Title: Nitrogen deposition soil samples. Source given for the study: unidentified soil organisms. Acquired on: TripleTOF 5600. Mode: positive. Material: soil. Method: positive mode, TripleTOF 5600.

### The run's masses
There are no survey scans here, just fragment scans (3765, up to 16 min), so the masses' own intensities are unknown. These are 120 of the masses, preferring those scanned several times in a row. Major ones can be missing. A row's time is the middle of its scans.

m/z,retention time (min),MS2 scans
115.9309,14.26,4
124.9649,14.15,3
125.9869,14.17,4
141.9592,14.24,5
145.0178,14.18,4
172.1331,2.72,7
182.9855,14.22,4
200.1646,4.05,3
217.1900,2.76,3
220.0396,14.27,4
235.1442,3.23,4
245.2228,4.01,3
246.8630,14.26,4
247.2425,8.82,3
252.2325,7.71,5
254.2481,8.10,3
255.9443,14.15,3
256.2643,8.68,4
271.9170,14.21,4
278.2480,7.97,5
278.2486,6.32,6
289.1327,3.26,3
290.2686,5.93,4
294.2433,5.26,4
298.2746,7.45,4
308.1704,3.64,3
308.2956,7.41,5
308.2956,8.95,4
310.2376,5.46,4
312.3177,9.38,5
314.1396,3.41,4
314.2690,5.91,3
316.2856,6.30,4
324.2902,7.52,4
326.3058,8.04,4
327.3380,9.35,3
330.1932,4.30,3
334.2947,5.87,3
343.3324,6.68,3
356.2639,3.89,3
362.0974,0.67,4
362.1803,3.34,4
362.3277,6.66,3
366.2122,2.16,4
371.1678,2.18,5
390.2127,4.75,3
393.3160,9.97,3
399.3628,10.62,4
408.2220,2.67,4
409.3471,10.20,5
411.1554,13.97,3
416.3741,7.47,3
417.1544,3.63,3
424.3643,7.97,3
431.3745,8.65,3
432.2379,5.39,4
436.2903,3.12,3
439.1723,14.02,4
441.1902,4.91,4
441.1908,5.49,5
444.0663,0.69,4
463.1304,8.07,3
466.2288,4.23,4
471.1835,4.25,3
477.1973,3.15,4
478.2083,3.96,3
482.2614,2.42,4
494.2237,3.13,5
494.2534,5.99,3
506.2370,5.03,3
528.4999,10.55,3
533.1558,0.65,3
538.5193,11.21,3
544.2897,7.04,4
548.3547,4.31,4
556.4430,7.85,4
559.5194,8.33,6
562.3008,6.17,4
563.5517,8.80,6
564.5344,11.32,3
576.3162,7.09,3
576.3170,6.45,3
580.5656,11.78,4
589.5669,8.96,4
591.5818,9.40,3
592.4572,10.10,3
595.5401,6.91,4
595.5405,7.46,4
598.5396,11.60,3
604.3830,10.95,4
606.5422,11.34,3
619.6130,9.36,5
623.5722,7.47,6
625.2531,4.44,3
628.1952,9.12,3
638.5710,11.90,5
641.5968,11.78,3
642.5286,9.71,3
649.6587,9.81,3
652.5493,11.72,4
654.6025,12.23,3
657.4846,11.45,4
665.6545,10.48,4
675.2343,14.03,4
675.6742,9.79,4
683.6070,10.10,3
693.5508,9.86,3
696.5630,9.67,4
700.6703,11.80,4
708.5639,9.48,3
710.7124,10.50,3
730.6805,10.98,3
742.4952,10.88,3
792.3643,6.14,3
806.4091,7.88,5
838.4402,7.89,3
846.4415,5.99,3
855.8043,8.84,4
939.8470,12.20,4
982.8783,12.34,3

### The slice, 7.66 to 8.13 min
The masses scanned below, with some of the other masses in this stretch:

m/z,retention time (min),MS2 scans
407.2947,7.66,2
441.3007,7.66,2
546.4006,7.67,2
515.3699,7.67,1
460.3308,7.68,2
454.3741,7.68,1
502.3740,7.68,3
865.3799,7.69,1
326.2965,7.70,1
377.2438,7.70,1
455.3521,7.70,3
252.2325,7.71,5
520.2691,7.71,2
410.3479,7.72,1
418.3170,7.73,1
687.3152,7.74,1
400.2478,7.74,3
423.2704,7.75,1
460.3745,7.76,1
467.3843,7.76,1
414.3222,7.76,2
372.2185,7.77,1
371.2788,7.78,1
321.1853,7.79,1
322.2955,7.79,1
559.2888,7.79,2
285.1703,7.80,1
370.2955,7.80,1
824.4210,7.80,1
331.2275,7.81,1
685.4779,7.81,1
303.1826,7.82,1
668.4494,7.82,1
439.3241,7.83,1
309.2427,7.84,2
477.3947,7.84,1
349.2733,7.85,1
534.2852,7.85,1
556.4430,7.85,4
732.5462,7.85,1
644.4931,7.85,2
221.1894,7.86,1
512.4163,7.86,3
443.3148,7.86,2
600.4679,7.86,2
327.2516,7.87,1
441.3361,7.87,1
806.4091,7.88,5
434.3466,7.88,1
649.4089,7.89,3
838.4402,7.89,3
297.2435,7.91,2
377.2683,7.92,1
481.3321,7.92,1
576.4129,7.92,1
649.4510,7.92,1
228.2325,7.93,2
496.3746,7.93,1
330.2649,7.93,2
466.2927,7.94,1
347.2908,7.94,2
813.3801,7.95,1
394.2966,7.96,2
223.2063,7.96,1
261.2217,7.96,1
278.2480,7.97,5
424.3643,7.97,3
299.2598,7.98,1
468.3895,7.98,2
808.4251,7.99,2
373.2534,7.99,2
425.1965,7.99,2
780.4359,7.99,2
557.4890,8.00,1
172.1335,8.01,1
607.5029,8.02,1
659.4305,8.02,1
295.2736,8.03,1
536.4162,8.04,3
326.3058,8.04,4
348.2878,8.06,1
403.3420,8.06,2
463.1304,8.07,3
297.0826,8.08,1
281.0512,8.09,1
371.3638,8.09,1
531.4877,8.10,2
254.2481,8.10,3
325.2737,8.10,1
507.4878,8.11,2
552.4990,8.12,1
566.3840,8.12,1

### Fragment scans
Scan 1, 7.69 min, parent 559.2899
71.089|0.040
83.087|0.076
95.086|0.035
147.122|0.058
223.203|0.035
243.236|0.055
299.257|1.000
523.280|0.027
A weak lead: LPI 15:0, C24H47O12P, [M+H]+. This scan alone may not settle the call.
Peak formulas, by exact mass: 83.087 C6H11+; 299.257 C18H35O3+

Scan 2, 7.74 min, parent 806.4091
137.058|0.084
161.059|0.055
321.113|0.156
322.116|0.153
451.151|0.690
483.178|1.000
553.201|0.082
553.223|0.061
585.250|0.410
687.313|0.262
Tentative composition C45H60NO12+.
Peak formulas, by exact mass: 137.058 C8H9O2+; 161.059 C10H9O2+; 321.113 C20H17O4+; 322.116 C12H20NO9+; 483.178 C30H27O6+; 585.250 C35H37O8+; 687.313 C40H47O10+

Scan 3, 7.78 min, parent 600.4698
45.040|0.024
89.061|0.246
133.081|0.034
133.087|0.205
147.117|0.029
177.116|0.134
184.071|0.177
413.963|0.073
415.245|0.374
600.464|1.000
By mass alone: 147.117 C11H15+, 89.061 C4H9O2+. Often a marker: 89.061 (polyethylene glycol unit); isomers are possible.

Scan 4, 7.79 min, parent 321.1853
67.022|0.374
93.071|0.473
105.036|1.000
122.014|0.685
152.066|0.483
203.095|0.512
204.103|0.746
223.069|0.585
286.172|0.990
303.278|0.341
By mass alone: 93.071 C7H9+.

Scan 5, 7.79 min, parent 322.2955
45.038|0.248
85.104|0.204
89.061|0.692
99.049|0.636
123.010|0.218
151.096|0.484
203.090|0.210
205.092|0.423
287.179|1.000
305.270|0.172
Composition C17H40NO4+; not identified further. This scan alone may not settle the call. Much of the strong signal is not assigned to this ion.

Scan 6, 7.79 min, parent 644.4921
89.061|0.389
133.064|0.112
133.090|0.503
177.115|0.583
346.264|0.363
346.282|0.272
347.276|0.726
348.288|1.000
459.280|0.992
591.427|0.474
Tentative composition C32H70NO11+. This scan alone may not settle the call.
Peak formulas, by exact mass: 89.061 C4H9O2+; 133.064 C9H9O+; 347.276 C26H35+; 348.288 C22H38NO2+; 459.280 C20H43O11+

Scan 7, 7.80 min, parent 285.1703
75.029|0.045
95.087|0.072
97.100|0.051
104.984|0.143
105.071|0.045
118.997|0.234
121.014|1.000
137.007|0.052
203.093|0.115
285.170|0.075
Formula candidates: C15H25O5+ 0.64; C16H29S2+ 0.09. If right, neutral C15H24O5, [M+H]+. Under C15H25O5+: fragment formulas: 203.093 C9H15O5+, 121.014 C3H5O5+, 118.997 C3H3O5+, 105.071 C8H9+, 97.100 C7H13+, 95.087 C7H11+.

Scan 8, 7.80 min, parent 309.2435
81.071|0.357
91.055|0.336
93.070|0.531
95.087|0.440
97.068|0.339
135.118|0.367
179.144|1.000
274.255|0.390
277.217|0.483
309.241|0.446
A weak lead: FA 18:3;O methyl ester, C19H32O3, [M+H]+.
Peak formulas, by exact mass: 81.071 C6H9+; 91.055 C7H7+; 93.070 C7H9+; 95.087 C7H11+; 135.118 C10H15+; 179.144 C12H19O+; 277.217 C18H29O2+; 309.241 C19H33O3+ precursor

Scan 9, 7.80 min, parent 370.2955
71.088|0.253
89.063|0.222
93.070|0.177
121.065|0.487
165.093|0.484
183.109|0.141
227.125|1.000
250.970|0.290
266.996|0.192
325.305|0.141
Composition C21H40NO4+; not identified further. Much of the strong signal is not assigned to this ion.

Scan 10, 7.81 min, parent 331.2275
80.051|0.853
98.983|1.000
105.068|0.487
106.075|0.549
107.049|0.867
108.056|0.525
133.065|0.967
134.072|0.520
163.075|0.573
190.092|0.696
A weak lead: FA 18:3;O methyl ester, C19H32O3, [M+Na]+. Another ion of the same compound would help confirm this.
Peak formulas, by exact mass: 107.049 C7H7O+; 133.065 C9H9O+; 163.075 C10H11O2+

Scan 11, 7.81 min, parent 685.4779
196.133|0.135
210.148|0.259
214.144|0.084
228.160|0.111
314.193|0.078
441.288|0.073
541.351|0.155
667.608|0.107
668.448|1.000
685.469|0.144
[M+NH4]+ of C35H61N3O9; a weak lead is CCC(C)C1C(=O)OC(C(C)C)C(=O)N(C)C(CC(C)C)C(=O)OC(C(C)C)C(=O)N(C)C(C(C)C)C(=O)OC(C(C)C)C(=O)N1C or something close to it.
Peak formulas, by exact mass: 196.133 C11H18NO2+; 210.148 C12H20NO2+; 214.144 C11H20NO3+; 228.160 C12H22NO3+; 441.288 C24H41O7+; 668.448 C35H62N3O9+; 685.469 C35H65N4O9+ precursor
Possible structures for C35H61N3O9 [M+NH4]+ (probability): Enniatin A1, CCC(C)C1C(=O)OC(C(C)C)C(=O)N(C)C(C(C)CC)C(=O)OC(C(C)C)C(=O)N(C)C(C(C)C)C(=O)OC(C(C)C)C(=O)N1C: 7%; CCC(C)C1C(=O)OC(C(C)C)C(=O)N(C)C(CC(C)C)C(=O)OC(C(C)C)C(=O)N(C)C(C(C)C)C(=O)OC(C(C)C)C(=O)N1C: 7%; CCC(C)C1OC(=O)C(C(C)C)N(C)C(=O)C(C(C)C)OC(=O)C(CC(C)C)N(C)C(=O)C(C(C)C)OC(=O)C(C(C)C)N(C)C1=O: 5%; CCC(C)C1OC(=O)C(C(C)C)N(C)C(=O)C(C(C)C)OC(=O)C(C(C)C)N(C)C(=O)C(C(C)C)OC(=O)C(CC(C)C)N(C)C1=O: 5%; something else: 76%

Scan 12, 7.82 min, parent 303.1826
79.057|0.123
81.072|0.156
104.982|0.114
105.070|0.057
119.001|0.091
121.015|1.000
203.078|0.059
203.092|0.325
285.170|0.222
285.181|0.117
Mass differences fit H2O to 285.170. By mass alone: 81.072 C6H9+. Formula candidates: C16H23N4O2+ 0.33.

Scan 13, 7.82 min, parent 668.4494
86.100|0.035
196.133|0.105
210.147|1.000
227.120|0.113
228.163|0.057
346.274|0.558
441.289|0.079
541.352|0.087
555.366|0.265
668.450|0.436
Elutes with scan 11, and the two masses fit one molecule, C35H61N3O9, as [M+NH4]+ there and [M+H]+ here. The ion is then C35H62N3O9+.
Peak formulas, by exact mass: 196.133 C11H18NO2+; 210.147 C7H20N3O4+; 227.120 C14H15N2O+; 441.289 C24H41O7+; 668.450 C35H62N3O9+ precursor

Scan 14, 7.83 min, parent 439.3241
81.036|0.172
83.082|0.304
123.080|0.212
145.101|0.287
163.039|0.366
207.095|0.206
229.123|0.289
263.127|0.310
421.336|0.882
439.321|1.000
No annotation.

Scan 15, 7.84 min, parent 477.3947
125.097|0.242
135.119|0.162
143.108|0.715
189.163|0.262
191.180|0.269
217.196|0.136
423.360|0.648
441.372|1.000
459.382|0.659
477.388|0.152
[M+H]+ of C30H52O4; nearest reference CC(C)(O)C1CCC(C)(C2CCC3(C)C2C(O)CC2C4(C)CCC(O)C(C)(C)C4CCC23C)O1, or a close isomer.
Peak formulas, by exact mass: 125.097 C8H13O+; 143.108 C8H15O2+; 189.163 C14H21+; 191.180 C14H23+; 423.360 C30H47O+; 441.372 C30H49O2+; 459.382 C30H51O3+

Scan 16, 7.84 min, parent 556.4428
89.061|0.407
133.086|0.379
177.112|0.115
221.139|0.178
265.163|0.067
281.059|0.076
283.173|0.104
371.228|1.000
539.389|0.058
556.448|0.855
Likely Octaethylene glycol monododecyl ether, CCCCCCCCCCCCOCCOCCOCCOCCOCCOCCOCCOCCO or a close isomer (C28H58O9, [M+NH4]+).
Peak formulas, by exact mass: 89.061 C4H9O2+; 133.086 C6H13O3+; 177.112 C8H17O4+; 221.139 C10H21O5+; 265.163 C12H25O6+; 283.173 C12H27O7+; 371.228 C16H35O9+; 556.448 C28H62NO9+ precursor

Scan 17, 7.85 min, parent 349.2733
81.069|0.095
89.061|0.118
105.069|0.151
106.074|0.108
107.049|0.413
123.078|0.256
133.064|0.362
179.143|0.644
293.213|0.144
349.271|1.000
Tentative composition C22H37O3+.
Peak formulas, by exact mass: 81.069 C6H9+; 105.069 C8H9+; 107.049 C7H7O+; 133.064 C9H9O+; 179.143 C12H19O+; 293.213 C18H29O3+; 349.271 C22H37O3+ precursor
Possible structures for C22H36O3 [M+H]+ (probability): Anacardic acid, CCCCCCCCCCCCCCCc1cccc(O)c1C(=O)O: 20%; methyl 15-(4-hydroxyphenyl)pentadecanoate, COC(=O)CCCCCCCCCCCCCCc1ccc(O)cc1: 11%; 12,15-Epoxy-13,14-dimethyleicosa-10,12,14-trienoic acid, CCCCCc1oc(C=CCCCCCCCCC(=O)O)c(C)c1C: 5%; something else: 64%

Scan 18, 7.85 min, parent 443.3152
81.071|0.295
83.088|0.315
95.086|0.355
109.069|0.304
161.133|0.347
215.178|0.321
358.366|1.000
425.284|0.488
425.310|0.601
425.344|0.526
Tentative composition C28H43O4+. Another ion of the same compound would help confirm this. Much of the strong signal is not assigned to this ion.

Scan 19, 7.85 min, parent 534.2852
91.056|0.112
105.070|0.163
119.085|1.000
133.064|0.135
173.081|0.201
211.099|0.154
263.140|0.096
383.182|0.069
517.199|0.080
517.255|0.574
Mass differences fit NH3 to 517.255. By mass alone: 105.070 C8H9+. Formula candidates: C24H44N3O8S+ 0.28; C27H45NNaO6S+ 0.16; C27H40N3O8+ 0.09.

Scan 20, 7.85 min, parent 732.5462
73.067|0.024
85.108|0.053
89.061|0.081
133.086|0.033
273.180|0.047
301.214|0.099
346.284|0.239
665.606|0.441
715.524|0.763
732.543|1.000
[M+NH4]+ of C36H74O13; a weak lead is CCCCCCCCCCCCOCCOCCOCCOCCOCCOCCOCCOCCOCCOCCOCCOCCO or something close to it. This scan alone may not settle the call.
Peak formulas, by exact mass: 89.061 C4H9O2+; 133.086 C6H13O3+; 301.214 C20H29O2+; 715.524 C36H75O13+; 732.543 C36H78NO13+ precursor

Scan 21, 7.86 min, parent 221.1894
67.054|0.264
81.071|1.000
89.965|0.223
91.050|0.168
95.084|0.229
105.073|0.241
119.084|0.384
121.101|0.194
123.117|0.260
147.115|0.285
Ion C15H25O+, likely [M+H]+ of C15H24O; structure open.
Peak formulas, by exact mass: 67.054 C5H7+; 81.071 C6H9+; 95.084 C7H11+; 121.101 C9H13+; 123.117 C9H15+
Possible structures for C15H24O [M+H]+ (probability): b-Caryophyllene oxide, C=C1CCC2OC2(C)CCC2C1CC2(C)C: 39%; something else: 61%

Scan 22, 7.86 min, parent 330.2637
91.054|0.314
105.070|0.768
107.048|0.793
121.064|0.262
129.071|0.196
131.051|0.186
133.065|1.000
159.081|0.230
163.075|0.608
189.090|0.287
Tentative composition C18H36NO4+.
Peak formulas, by exact mass: 91.054 C7H7+; 105.070 C8H9+; 107.048 C7H7O+; 121.064 C8H9O+; 129.071 C10H9+; 133.065 C9H9O+; 159.081 C11H11O+; 163.075 C10H11O2+

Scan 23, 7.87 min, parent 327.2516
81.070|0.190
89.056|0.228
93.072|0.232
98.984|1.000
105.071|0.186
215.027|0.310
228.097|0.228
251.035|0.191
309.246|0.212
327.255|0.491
Tentative composition C19H35O4+. This scan alone may not settle the call. Much of the strong signal is not assigned to this ion.

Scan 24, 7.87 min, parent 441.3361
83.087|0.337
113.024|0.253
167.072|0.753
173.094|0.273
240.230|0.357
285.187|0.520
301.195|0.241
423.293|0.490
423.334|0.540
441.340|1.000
Tentative composition C29H45O3+.

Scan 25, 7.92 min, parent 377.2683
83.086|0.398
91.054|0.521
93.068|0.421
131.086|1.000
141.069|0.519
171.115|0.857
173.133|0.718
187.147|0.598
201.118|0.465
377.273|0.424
Tentative composition C23H37O4+. Another ion of the same compound would help confirm this.
Peak formulas, by exact mass: 83.086 C6H11+; 91.054 C7H7+; 131.086 C10H11+; 141.069 C11H9+; 173.133 C13H17+; 187.147 C14H19+; 377.273 C23H37O4+ precursor

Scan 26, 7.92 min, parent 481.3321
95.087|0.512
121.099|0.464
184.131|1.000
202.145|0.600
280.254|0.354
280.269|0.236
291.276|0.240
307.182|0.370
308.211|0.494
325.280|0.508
By mass alone: 95.087 C7H11+.

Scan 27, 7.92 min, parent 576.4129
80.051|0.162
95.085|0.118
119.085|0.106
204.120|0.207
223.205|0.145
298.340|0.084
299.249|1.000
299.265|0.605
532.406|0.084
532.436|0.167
By mass alone: 80.051 C5H6N+.

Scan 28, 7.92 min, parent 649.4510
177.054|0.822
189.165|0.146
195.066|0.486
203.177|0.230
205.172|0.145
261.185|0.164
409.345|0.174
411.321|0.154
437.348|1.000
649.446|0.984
Ion C32H66NaO11+, likely [M+Na]+ of C32H66O11; structure open. Another ion of the same compound would help confirm this.
Peak formulas, by exact mass: 177.054 C10H9O3+; 189.165 C14H21+; 195.066 C10H11O4+; 437.348 C23H49O7+; 649.446 C32H66NaO11+ precursor

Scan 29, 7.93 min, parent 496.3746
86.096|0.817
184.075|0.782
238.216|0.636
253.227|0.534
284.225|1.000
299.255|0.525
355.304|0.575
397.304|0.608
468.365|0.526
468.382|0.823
Mass differences fit CO to 468.382. By mass alone: 86.096 C5H12N+. Formula candidates: C27H50N3O5+ 0.17. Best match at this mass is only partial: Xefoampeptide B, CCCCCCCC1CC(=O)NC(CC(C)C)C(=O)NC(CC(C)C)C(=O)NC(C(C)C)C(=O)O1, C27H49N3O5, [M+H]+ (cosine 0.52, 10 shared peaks).

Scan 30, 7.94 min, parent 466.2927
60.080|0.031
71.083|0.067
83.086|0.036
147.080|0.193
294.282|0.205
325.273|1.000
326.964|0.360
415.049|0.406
Lipid: LPE 17:1 (C22H44NO7P, [M+H]+).
Peak formulas, by exact mass: 147.080 C10H11O+; 294.282 C19H36NO+; 325.273 C20H37O3+

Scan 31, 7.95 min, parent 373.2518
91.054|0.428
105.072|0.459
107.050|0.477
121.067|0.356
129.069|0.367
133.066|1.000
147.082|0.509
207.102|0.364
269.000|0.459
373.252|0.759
Formula candidates: C19H37N2O3S+ 0.18.

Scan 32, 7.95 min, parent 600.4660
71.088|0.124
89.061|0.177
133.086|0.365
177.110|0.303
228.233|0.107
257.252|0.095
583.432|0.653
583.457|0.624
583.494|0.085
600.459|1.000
By mass alone: 89.061 C4H9O2+. Often a marker: 89.061 (polyethylene glycol unit); isomers are possible.

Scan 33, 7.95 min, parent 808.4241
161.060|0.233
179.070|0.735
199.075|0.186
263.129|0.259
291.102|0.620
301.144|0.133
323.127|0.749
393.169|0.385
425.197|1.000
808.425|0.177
Ion C45H62NO12+, likely [M+NH4]+ of C45H58O12; structure open.
Peak formulas, by exact mass: 161.060 C10H9O2+; 179.070 C10H11O3+; 199.075 C13H11O2+; 263.129 C15H19O4+; 291.102 C19H15O3+; 301.144 C18H21O4+; 323.127 C20H19O4+; 393.169 C24H25O5+; 425.197 C25H29O6+; 808.425 C45H62NO12+ precursor
Possible structures for C45H58O12 [M+NH4]+ (probability): COc1cc(C(Oc2ccc(C=CCOC(=O)CC(C)C)cc2OC)C(COC(=O)CC(C)C)Oc2ccc(C=CCOC(=O)CC(C)C)cc2OC)ccc1O (in silico): 19%; something else: 81%

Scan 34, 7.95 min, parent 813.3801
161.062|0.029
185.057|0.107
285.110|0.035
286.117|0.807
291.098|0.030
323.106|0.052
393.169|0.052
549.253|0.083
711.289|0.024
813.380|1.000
Comes out with scan 33, and the two masses fit one molecule, C45H58O12, as [M+NH4]+ there and [M+Na]+ here. So this ion is probably C45H58NaO12+.
Peak formulas, by exact mass: 185.057 C10H10NaO2+; 549.253 C32H37O8+; 813.380 C45H58NaO12+ precursor

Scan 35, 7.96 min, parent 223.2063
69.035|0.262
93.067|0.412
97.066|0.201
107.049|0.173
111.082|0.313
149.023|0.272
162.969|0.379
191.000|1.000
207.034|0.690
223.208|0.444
Ion C15H27O+, likely [M+H]+ of C15H26O; structure open. Much of the strong signal is not assigned to this ion.

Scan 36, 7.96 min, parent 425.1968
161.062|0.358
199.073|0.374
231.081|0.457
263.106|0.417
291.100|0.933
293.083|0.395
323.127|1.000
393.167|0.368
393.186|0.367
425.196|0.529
Tentative composition C25H29O6+.
Peak formulas, by exact mass: 231.081 C17H11O+; 263.106 C18H15O2+; 291.100 C19H15O3+; 293.083 C18H13O4+; 323.127 C20H19O4+; 393.167 C24H25O5+; 425.196 C25H29O6+ precursor

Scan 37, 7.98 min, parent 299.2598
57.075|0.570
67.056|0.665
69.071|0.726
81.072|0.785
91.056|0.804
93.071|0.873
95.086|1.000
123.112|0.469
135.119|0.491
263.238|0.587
Composition C18H35O3+; not identified further. Class: Fatty Acyls.
Peak formulas, by exact mass: 67.056 C5H7+; 69.071 C5H9+; 91.056 C7H7+; 93.071 C7H9+; 95.086 C7H11+; 263.238 C18H31O+
Possible structures (probability): FA 18:1+1O, CCCCCCCCC1OC1CCCCCCCC(=O)O as [M+H]+: 26%; 9,10-Dihydroxystearic acid, CCCCCCCCC(O)C(O)CCCCCCCC(=O)O as [M+H-H2O]+: 3%; something else: 71%

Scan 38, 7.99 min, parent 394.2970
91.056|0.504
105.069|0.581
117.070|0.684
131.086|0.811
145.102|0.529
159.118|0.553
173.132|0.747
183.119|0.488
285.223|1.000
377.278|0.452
Tentative composition C23H40NO4+.
Peak formulas, by exact mass: 105.069 C8H9+; 117.070 C9H9+; 131.086 C10H11+; 145.102 C11H13+; 159.118 C12H15+; 173.132 C13H17+; 183.119 C14H15+; 285.223 C20H29O+

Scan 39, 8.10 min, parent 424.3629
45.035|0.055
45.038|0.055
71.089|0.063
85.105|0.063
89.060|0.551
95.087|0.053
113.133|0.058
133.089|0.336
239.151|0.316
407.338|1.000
Composition C22H50NO6+; not identified further.
Peak formulas, by exact mass: 45.035 C2H5O+; 95.087 C7H11+; 113.133 C8H17+; 239.151 C10H23O6+; 407.338 C22H47O6+

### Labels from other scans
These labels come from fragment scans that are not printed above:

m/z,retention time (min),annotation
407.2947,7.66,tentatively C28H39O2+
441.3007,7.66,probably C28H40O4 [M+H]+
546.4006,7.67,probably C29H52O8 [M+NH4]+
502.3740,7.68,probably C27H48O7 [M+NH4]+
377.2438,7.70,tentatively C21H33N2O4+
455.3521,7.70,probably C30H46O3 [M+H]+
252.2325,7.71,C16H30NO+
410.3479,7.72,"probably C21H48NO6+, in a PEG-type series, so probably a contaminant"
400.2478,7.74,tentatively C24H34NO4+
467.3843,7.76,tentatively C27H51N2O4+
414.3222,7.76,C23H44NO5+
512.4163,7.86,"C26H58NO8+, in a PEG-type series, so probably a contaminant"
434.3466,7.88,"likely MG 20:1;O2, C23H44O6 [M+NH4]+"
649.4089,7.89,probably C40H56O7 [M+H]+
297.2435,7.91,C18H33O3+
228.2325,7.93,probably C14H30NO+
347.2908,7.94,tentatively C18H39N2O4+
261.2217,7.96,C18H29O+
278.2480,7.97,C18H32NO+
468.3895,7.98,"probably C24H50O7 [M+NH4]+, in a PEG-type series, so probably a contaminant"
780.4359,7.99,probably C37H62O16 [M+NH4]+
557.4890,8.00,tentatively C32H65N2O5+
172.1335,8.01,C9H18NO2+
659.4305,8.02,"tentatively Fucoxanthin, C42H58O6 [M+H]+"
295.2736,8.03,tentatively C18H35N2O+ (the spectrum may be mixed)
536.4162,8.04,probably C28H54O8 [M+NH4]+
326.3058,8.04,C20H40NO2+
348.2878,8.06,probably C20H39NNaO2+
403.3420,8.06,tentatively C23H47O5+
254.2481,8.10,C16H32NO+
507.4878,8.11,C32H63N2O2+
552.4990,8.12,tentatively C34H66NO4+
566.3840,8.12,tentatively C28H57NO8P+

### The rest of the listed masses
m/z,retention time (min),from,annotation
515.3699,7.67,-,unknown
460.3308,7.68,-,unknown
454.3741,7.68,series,"probably an ethoxylated polymer, one of a series 44.026 Da apart in neutral mass"
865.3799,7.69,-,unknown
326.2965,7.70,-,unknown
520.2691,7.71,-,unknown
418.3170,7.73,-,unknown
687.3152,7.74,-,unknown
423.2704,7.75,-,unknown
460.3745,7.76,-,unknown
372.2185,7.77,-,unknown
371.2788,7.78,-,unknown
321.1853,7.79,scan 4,unknown
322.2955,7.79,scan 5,probably C17H40NO4+ (the spectrum may be mixed)
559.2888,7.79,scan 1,"tentatively LPI 15:0, C24H47O12P [M+H]+"
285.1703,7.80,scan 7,unknown
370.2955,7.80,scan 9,probably C21H40NO4+ (the spectrum may be mixed)
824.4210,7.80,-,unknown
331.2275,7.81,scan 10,"tentatively FA 18:3;O methyl ester, C19H32O3 [M+Na]+"
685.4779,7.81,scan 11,"tentatively CCC(C)C1C(=O)OC(C(C)C)C(=O)N(C)C(CC(C)C)C(=O)OC(C(C)C)C(=O)N(C)C(C(C)C)C(=O)OC(C(C)C)C(=O)N1C or an isomer, C35H61N3O9 [M+NH4]+"
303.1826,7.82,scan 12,unknown
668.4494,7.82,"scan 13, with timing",probably [M+H]+ of the molecule that gives 685.4779 (C35H61N3O9)
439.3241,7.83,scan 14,unknown
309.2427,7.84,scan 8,"tentatively FA 18:3;O methyl ester, C19H32O3 [M+H]+"
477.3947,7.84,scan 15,"tentatively CC(C)(O)C1CCC(C)(C2CCC3(C)C2C(O)CC2C4(C)CCC(O)C(C)(C)C4CCC23C)O1 or an isomer, C30H52O4 [M+H]+"
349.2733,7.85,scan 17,tentatively C22H37O3+
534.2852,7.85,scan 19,unknown
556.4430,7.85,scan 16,"likely Octaethylene glycol monododecyl ether or an isomer, C28H58O9 [M+NH4]+, usually a lab contaminant"
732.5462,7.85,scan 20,"tentatively CCCCCCCCCCCCOCCOCCOCCOCCOCCOCCOCCOCCOCCOCCOCCOCCO or an isomer, C36H74O13 [M+NH4]+, usually a lab contaminant"
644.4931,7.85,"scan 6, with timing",probably [M+NH4]+ of the molecule that gives 649.4510 (C32H66O11)
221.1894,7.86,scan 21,probably C15H24O [M+H]+
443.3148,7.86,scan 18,tentatively C28H43O4+ (the spectrum may be mixed)
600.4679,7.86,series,"probably an ethoxylated polymer, one of a series 44.026 Da apart in neutral mass"
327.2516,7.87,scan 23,tentatively C19H35O4+ (the spectrum may be mixed)
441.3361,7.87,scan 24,tentatively C29H45O3+
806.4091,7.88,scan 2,tentatively C45H60NO12+
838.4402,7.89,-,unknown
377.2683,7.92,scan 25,tentatively C23H37O4+
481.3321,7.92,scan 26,unknown
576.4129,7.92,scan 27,unknown
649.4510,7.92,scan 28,probably C32H66O11 [M+Na]+
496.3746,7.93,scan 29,unknown
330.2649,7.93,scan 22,tentatively C18H36NO4+
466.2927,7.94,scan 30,"LPE 17:1, C22H44NO7P [M+H]+"
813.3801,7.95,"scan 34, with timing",probably [M+Na]+ of the molecule that gives 808.4251 (C45H58O12)
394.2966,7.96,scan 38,tentatively C23H40NO4+
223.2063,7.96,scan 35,probably C15H26O [M+H]+ (the spectrum may be mixed)
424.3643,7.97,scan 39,"C22H50NO6+, in a PEG-type series, so probably a contaminant"
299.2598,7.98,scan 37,C18H35O3+
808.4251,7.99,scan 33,probably C45H58O12 [M+NH4]+
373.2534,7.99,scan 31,unknown
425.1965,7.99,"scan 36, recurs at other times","tentatively C25H29O6+ (perhaps background, or a peak's tail)"
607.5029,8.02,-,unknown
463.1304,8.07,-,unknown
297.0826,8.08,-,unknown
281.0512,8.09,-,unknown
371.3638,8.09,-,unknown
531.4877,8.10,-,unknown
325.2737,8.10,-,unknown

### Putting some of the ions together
- At 7.81 min, 2 masses probably come from one molecule, tentatively CCC(C)C1C(=O)OC(C(C)C)C(=O)N(C)C(CC(C)C)C(=O)OC(C(C)C)C(=O)N(C)C(C(C)C)C(=O)OC(C(C)C)C(=O)N1C or an isomer (C35H61N3O9): 685.4779 [M+NH4]+ and 668.4494 [M+H]+.
- At 7.92 min, 2 masses probably come from one molecule, C32H66O11: 649.4510 [M+Na]+ and 644.4931 [M+NH4]+.
- At 7.99 min, 2 masses probably come from one molecule, C45H58O12: 808.4251 [M+NH4]+ and 813.3801 [M+Na]+.